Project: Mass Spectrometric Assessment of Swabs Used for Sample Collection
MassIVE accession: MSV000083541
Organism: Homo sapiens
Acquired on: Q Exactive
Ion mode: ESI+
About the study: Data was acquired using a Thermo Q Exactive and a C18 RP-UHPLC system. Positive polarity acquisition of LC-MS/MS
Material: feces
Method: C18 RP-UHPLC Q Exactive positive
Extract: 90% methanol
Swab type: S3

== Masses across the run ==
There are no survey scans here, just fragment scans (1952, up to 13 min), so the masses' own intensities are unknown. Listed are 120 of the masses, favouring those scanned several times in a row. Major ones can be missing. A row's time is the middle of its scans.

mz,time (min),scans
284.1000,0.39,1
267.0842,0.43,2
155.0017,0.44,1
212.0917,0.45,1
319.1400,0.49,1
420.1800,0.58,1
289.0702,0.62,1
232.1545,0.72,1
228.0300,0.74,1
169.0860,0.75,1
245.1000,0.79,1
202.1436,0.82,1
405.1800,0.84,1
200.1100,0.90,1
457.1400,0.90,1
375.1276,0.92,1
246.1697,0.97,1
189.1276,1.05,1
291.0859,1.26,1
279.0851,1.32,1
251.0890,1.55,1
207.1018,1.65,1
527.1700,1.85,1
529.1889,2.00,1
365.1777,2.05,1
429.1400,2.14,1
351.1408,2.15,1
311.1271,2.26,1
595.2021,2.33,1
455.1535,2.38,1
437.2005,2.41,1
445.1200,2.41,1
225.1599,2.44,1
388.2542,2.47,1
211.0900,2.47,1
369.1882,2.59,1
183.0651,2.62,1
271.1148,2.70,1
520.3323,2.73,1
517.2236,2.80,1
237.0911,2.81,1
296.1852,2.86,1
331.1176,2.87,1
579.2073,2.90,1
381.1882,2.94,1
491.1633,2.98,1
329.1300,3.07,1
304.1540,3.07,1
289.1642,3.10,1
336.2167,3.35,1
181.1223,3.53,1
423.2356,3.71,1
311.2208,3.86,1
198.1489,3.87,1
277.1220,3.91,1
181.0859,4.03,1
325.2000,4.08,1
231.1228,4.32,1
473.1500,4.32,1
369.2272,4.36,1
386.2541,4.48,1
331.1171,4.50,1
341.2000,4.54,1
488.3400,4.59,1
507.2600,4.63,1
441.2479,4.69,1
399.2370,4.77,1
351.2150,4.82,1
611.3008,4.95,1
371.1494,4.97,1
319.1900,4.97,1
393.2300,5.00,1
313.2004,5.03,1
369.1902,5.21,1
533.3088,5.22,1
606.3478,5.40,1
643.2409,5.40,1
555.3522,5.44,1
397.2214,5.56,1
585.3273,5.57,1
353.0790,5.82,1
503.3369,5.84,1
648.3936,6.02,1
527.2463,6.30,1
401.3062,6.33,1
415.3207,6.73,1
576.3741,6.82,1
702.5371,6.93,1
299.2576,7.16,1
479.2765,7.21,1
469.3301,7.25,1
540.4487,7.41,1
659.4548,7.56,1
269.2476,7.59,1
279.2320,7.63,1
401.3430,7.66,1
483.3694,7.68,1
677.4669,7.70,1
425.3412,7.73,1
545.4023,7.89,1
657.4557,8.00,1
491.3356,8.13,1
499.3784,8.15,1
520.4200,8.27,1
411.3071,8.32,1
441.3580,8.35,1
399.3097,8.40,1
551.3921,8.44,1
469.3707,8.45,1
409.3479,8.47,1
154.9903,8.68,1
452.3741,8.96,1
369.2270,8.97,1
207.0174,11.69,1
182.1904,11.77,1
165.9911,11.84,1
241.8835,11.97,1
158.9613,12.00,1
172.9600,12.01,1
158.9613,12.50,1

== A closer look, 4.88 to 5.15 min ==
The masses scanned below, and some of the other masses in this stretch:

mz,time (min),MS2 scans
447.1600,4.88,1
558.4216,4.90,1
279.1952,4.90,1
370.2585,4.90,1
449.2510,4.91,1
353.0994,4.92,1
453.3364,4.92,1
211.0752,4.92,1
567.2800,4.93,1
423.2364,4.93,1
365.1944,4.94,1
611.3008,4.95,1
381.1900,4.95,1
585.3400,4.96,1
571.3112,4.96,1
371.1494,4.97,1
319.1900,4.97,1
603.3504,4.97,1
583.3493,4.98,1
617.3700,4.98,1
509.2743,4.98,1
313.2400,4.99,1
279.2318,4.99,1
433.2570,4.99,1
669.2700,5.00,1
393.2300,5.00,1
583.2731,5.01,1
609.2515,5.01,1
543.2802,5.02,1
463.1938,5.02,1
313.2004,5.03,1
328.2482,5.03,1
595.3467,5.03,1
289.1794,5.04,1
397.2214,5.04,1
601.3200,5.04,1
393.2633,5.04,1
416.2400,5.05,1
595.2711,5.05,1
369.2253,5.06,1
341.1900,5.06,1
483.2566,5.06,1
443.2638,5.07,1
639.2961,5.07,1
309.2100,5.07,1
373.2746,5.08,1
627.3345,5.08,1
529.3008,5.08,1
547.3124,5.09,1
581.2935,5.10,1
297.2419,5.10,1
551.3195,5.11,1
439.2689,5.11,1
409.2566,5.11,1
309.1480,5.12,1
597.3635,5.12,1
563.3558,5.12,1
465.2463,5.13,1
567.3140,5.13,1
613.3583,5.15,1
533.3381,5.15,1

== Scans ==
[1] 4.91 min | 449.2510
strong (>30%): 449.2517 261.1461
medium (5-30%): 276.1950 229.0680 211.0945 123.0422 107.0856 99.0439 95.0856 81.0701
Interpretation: Candidate ion formulas, none certain: C23H38NaO7+ 0.19. Small ions: 107.0856 C8H11+, 99.0439 C5H7O2+, 95.0856 C7H11+, 81.0701 C6H9+.

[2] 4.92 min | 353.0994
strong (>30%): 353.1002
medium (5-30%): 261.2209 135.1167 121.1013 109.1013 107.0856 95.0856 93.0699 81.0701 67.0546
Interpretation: Best ion formula, uncertain: C18H18NaO6+.
Assigned peaks:
  353.1002 C18H18NaO6+ (precursor)
  135.1167 C10H15+
  109.1013 C8H13+
  107.0856 C8H11+
  95.0856 C7H11+
  93.0699 C7H9+
  81.0701 C6H9+
  67.0546 C5H7+

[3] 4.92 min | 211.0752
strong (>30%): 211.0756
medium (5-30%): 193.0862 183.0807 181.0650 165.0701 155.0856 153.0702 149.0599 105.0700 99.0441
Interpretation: The ion is C14H11O2+.

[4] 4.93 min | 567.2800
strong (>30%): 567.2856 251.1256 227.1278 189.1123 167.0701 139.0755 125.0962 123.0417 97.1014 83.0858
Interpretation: Small ions: 97.1014 C7H13+, 83.0858 C6H11+.

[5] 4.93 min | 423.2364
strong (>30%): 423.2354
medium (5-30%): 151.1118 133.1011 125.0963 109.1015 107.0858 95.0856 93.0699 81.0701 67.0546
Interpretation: Candidate ion formulas, none certain: C23H35O7+ 0.32. Small ions: 151.1118 C10H15O+, 109.1015 C8H13+, 107.0858 C8H11+, 95.0856 C7H11+, 93.0699 C7H9+, 81.0701 C6H9+, 67.0546 C5H7+.

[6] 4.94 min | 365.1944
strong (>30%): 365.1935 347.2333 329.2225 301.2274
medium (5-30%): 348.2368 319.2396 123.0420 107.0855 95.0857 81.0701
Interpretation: Best ion formula, uncertain: C18H30NaO6+. The call may need more than this one scan. Some main peaks are unassigned, so the spectrum may be mixed.

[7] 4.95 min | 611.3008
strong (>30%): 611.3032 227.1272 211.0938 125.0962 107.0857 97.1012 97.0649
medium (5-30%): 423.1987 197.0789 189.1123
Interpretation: Candidate ion formulas, none certain: C33H48NaO7S+ 0.27. Small ions: 107.0857 C8H11+, 97.1012 C7H13+, 97.0649 C6H9O+.

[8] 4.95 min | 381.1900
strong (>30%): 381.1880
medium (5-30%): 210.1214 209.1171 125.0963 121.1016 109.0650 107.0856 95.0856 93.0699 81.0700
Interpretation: Small ions: 109.0650 C7H9O+, 107.0856 C8H11+, 95.0856 C7H11+, 93.0699 C7H9+, 81.0700 C6H9+.

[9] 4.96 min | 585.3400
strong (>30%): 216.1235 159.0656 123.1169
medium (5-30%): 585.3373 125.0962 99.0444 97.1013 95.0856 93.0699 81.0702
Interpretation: Small ions: 159.0656 C7H11O4+, 123.1169 C9H15+, 99.0444 C5H7O2+, 97.1013 C7H13+, 95.0856 C7H11+, 93.0699 C7H9+, 81.0702 C6H9+.

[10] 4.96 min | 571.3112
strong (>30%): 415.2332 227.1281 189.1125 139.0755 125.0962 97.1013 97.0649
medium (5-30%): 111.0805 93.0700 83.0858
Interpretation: C29H47O11+; most likely C29H46O11 as [M+H]+. No structure assigned.
Assigned peaks:
  415.2332 C21H35O8+
  227.1281 C12H19O4+
  189.1125 C9H17O4+
  139.0755 C8H11O2+
  111.0805 C7H11O+
  97.1013 C7H13+
  97.0649 C6H9O+
  93.0700 C7H9+
  83.0858 C6H11+

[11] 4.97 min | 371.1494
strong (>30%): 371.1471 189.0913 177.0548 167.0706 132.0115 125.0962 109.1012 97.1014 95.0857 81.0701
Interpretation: Best ion formula, uncertain: C21H23O6+. The call may need more than this one scan.
Possible structures for C21H24O7 [M+H-H2O]+ (probability):
  Medioresil, COc1cc(C2OCC3C(c4cc(OC)c(O)c(OC)c4)OCC23)ccc1O, p=0.13
  Simulanol, COc1cc(C2Oc3c(OC)cc(C=CCO)cc3C2CO)cc(OC)c1O, p=0.04
  none of these, p=0.83
Assigned peaks:
  371.1471 C21H23O6+ (precursor)
  189.0913 C12H13O2+
  177.0548 C10H9O3+
  167.0706 C9H11O3+
  109.1012 C8H13+
  97.1014 C7H13+
  95.0857 C7H11+
  81.0701 C6H9+

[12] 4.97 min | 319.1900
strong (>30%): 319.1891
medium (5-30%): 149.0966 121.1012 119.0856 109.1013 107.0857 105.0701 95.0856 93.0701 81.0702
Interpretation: Best ion formula, uncertain: C19H27O4+. The call may need more than this one scan.
Assigned peaks:
  319.1891 C19H27O4+ (precursor)
  149.0966 C10H13O+
  119.0856 C9H11+
  109.1013 C8H13+
  107.0857 C8H11+
  105.0701 C8H9+
  95.0856 C7H11+
  93.0701 C7H9+
  81.0702 C6H9+

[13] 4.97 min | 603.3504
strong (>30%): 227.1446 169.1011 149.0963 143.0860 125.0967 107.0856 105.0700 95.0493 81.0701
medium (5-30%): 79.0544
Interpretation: Small ions: 169.1011 C13H13+, 149.0963 C10H13O+, 143.0860 C11H11+, 107.0856 C8H11+, 105.0700 C8H9+, 95.0493 C6H7O+, 81.0701 C6H9+, 79.0544 C6H7+.

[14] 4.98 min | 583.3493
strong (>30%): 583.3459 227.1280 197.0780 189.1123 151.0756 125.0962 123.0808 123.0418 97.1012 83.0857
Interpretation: Small ions: 123.0808 C8H11O+, 97.1012 C7H13+, 83.0857 C6H11+.

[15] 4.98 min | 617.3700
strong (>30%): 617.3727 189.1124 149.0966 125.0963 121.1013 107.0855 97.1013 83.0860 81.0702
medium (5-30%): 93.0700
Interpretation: Candidate ion formulas, none certain: C35H53O9+ 0.20. Small ions: 149.0966 C10H13O+, 107.0855 C8H11+, 97.1013 C7H13+, 93.0700 C7H9+, 83.0860 C6H11+, 81.0702 C6H9+.

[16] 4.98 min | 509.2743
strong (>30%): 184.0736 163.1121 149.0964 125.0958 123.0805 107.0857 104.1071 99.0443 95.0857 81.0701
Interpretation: Small ions: 163.1121 C11H15O+, 149.0964 C10H13O+, 123.0805 C8H11O+, 107.0857 C8H11+, 104.1071 C5H14NO+, 99.0443 C5H7O2+, 95.0857 C7H11+, 81.0701 C6H9+. Possible markers: 104.1071 (choline).

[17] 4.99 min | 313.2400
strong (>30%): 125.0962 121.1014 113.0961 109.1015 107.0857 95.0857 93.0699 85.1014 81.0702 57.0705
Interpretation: Best ion formula, uncertain: C18H33O4+.
Assigned peaks:
  113.0961 C7H13O+
  109.1015 C8H13+
  107.0857 C8H11+
  95.0857 C7H11+
  93.0699 C7H9+
  85.1014 C6H13+
  81.0702 C6H9+
  57.0705 C4H9+

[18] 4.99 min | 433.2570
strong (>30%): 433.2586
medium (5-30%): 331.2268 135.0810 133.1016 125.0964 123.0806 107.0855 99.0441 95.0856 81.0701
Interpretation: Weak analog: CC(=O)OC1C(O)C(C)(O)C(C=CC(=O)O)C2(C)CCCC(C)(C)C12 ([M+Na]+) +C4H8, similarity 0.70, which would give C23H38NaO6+. Candidate ion formulas, none certain: C25H37O6+ 0.75. Under C25H37O6+: assigned product ions: 331.2268 C21H31O3+, 135.0810 C9H11O+, 123.0806 C8H11O+, 107.0855 C8H11+, 99.0441 C5H7O2+, 95.0856 C7H11+, 81.0701 C6H9+.

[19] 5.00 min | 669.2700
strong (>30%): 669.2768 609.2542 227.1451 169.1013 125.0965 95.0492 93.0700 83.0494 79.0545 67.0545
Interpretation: Candidate ion formulas, none certain: C34H46NaO10S+ 0.25. Small ions: 169.1013 C13H13+, 95.0492 C6H7O+, 93.0700 C7H9+, 83.0494 C5H7O+, 79.0545 C6H7+, 67.0545 C5H7+.

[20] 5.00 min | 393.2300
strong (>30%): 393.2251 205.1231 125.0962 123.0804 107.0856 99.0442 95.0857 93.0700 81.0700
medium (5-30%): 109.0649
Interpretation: Candidate ion formulas, none certain: C22H34ClN2O2+ 0.33. Small ions: 123.0804 C8H11O+, 109.0649 C7H9O+, 107.0856 C8H11+, 99.0442 C5H7O2+, 95.0857 C7H11+, 93.0700 C7H9+, 81.0700 C6H9+.

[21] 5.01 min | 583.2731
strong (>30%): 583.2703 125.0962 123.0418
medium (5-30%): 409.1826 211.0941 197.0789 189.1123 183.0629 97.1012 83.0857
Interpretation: Candidate ion formulas, none certain: C27H44NaO12+ 0.09. Small ions: 97.1012 C7H13+, 83.0857 C6H11+.

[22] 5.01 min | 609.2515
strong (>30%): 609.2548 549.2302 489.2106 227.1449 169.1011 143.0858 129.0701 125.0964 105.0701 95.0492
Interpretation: C28H42NaO13+; most likely C28H42O13 as [M+Na]+. No structure assigned.
Assigned peaks:
  609.2548 C28H42NaO13+ (precursor)
  549.2302 C26H38NaO11+ (loss of C2H4O2)
  169.1011 C13H13+
  143.0858 C11H11+
  129.0701 C10H9+
  105.0701 C8H9+
  95.0492 C6H7O+

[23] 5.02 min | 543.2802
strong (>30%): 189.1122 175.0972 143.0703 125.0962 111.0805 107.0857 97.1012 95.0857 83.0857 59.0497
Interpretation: Candidate ion formulas, none certain: C27H43O11+ 0.85. If right, neutral C27H42O11, [M+H]+. Under C27H43O11+: fragments: 189.1122 C9H17O4+, 175.0972 C8H15O4+, 143.0703 C7H11O3+, 111.0805 C7H11O+, 107.0857 C8H11+, 97.1012 C7H13+, 95.0857 C7H11+, 83.0857 C6H11+, 59.0497 C3H7O+.

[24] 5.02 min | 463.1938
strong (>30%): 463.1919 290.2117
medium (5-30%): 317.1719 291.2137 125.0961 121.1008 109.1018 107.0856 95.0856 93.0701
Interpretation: Small ions: 109.1018 C8H13+, 107.0856 C8H11+, 95.0856 C7H11+, 93.0701 C7H9+.

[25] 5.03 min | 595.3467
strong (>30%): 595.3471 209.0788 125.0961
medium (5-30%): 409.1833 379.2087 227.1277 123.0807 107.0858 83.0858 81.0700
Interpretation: Candidate ion formulas, none certain: C30H52NaO10+ 0.09. Small ions: 123.0807 C8H11O+, 107.0858 C8H11+, 83.0858 C6H11+, 81.0700 C6H9+.

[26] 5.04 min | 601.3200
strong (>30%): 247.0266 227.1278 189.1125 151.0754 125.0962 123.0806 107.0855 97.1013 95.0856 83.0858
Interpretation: Small ions: 123.0806 C8H11O+, 107.0855 C8H11+, 97.1013 C7H13+, 95.0856 C7H11+, 83.0858 C6H11+.

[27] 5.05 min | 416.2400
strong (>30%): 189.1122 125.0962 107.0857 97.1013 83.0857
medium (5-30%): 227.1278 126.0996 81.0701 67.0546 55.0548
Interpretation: Candidate ion formulas, none certain: C19H34N3O7+ 0.10. Small ions: 107.0857 C8H11+, 97.1013 C7H13+, 83.0857 C6H11+, 81.0701 C6H9+, 67.0546 C5H7+, 55.0548 C4H7+.

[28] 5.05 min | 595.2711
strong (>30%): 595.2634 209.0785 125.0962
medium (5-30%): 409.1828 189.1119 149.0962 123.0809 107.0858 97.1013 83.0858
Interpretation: Candidate ion formulas, none certain: C28H44NaO12+ 0.23. Small ions: 149.0962 C10H13O+, 123.0809 C8H11O+, 107.0858 C8H11+, 97.1013 C7H13+, 83.0858 C6H11+.

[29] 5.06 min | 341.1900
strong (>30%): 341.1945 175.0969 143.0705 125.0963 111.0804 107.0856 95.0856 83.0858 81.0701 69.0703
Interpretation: Candidate ion formulas, none certain: C17H29N2O3S+ 0.10. Small ions: 143.0705 C7H11O3+, 111.0804 C7H11O+, 107.0856 C8H11+, 95.0856 C7H11+, 83.0858 C6H11+, 81.0701 C6H9+, 69.0703 C5H9+.

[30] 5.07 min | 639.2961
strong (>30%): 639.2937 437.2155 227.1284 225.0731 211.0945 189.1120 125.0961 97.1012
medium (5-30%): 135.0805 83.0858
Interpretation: Candidate ion formulas, none certain: C34H48NaO8S+ 0.23. Small ions: 135.0805 C9H11O+, 97.1012 C7H13+, 83.0858 C6H11+.

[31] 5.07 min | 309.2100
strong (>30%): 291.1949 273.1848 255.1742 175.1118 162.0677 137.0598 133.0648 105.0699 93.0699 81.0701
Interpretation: Small ions: 105.0699 C8H9+, 93.0699 C7H9+, 81.0701 C6H9+.

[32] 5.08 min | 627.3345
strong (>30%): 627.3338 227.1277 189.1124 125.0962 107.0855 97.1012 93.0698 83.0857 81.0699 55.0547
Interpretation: Candidate ion formulas, none certain: C30H52NaO12+ 0.29. Small ions: 107.0855 C8H11+, 97.1012 C7H13+, 93.0698 C7H9+, 83.0857 C6H11+, 81.0699 C6H9+, 55.0547 C4H7+.

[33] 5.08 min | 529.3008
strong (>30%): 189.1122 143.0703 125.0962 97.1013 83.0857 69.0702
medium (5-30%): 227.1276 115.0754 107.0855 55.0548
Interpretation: Best ion formula, uncertain: C27H45O10+. This ion alone may not settle the call.
Assigned peaks:
  227.1276 C12H19O4+
  189.1122 C9H17O4+
  143.0703 C7H11O3+
  115.0754 C6H11O2+
  107.0855 C8H11+
  97.1013 C7H13+
  83.0857 C6H11+
  69.0702 C5H9+
  55.0548 C4H7+

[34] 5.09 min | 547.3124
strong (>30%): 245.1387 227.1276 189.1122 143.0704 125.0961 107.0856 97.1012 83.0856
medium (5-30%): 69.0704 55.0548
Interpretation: Best ion formula, uncertain: C27H47O11+.
Assigned peaks:
  245.1387 C12H21O5+
  227.1276 C12H19O4+
  189.1122 C9H17O4+
  143.0704 C7H11O3+
  107.0856 C8H11+
  97.1012 C7H13+
  83.0856 C6H11+
  69.0704 C5H9+
  55.0548 C4H7+

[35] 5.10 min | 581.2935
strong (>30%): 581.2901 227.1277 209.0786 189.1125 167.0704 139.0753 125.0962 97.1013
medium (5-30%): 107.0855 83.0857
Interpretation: Candidate ion formulas, none certain: C28H46NaO11+ 0.30. Small ions: 107.0855 C8H11+, 97.1013 C7H13+, 83.0857 C6H11+.

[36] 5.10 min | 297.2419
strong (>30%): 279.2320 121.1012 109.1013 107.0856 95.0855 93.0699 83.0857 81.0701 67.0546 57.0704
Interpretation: Tentatively the lipid FA 18:1;O2 (C18H34O4, [M+H-H2O]+).
Assigned peaks:
  279.2320 C18H31O2+ (loss of H2O)
  109.1013 C8H13+
  107.0856 C8H11+
  95.0855 C7H11+
  93.0699 C7H9+
  83.0857 C6H11+
  81.0701 C6H9+
  67.0546 C5H7+
  57.0704 C4H9+

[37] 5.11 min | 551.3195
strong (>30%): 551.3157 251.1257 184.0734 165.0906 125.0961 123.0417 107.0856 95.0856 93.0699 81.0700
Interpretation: Candidate ion formulas, none certain: C28H48NaO9+ 0.09. Small ions: 107.0856 C8H11+, 95.0856 C7H11+, 93.0699 C7H9+, 81.0700 C6H9+.

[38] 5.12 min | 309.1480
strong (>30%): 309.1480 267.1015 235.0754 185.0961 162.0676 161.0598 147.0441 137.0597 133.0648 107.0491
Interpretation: The ion is C20H21O3+.
Assigned peaks:
  309.1480 C20H21O3+ (precursor)
  267.1015 C17H15O3+ (loss of C3H6)
  235.0754 C16H11O2+ (loss of C4H10O)
  185.0961 C13H13O+
  162.0676 C10H10O2+•
  161.0598 C10H9O2+
  147.0441 C9H7O2+
  137.0597 C8H9O2+
  133.0648 C9H9O+
  107.0491 C7H7O+

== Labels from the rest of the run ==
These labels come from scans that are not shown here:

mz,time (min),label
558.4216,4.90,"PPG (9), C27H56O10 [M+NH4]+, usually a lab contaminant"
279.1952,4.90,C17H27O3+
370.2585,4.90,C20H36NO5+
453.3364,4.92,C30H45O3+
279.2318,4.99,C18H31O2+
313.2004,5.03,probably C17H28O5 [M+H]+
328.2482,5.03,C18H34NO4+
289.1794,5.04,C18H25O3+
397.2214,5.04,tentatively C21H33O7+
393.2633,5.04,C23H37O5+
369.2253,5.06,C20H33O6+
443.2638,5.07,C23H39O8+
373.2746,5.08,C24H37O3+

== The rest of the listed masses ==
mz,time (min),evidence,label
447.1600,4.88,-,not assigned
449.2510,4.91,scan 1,not assigned
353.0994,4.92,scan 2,tentatively C18H18NaO6+
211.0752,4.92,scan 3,probably C14H11O2+
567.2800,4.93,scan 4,not assigned
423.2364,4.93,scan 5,not assigned
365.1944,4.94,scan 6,tentatively C18H30NaO6+ (the spectrum may be mixed)
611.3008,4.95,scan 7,not assigned
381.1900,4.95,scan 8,not assigned
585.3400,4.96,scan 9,not assigned
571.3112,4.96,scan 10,probably C29H46O11 [M+H]+
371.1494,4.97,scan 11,tentatively C21H23O6+
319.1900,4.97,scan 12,tentatively C19H27O4+
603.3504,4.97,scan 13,not assigned
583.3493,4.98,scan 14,not assigned
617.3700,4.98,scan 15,not assigned
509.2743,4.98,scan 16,not assigned
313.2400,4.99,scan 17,tentatively C18H33O4+
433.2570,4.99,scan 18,not assigned
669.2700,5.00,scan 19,not assigned
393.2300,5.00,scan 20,not assigned
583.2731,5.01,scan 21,not assigned
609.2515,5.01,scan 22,probably C28H42O13 [M+Na]+
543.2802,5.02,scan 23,not assigned
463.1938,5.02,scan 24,not assigned
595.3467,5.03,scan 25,not assigned
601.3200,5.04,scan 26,not assigned
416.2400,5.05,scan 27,not assigned
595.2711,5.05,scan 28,not assigned
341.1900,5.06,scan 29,not assigned
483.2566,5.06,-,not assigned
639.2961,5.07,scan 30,not assigned
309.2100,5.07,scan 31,not assigned
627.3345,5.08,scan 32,not assigned
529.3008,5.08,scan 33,tentatively C27H45O10+
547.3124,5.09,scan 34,tentatively C27H47O11+
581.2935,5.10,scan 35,not assigned
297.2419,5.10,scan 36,"tentatively FA 18:1;O2, C18H34O4 [M+H-H2O]+"
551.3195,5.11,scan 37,not assigned
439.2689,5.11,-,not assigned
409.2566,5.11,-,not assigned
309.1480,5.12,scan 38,C20H21O3+
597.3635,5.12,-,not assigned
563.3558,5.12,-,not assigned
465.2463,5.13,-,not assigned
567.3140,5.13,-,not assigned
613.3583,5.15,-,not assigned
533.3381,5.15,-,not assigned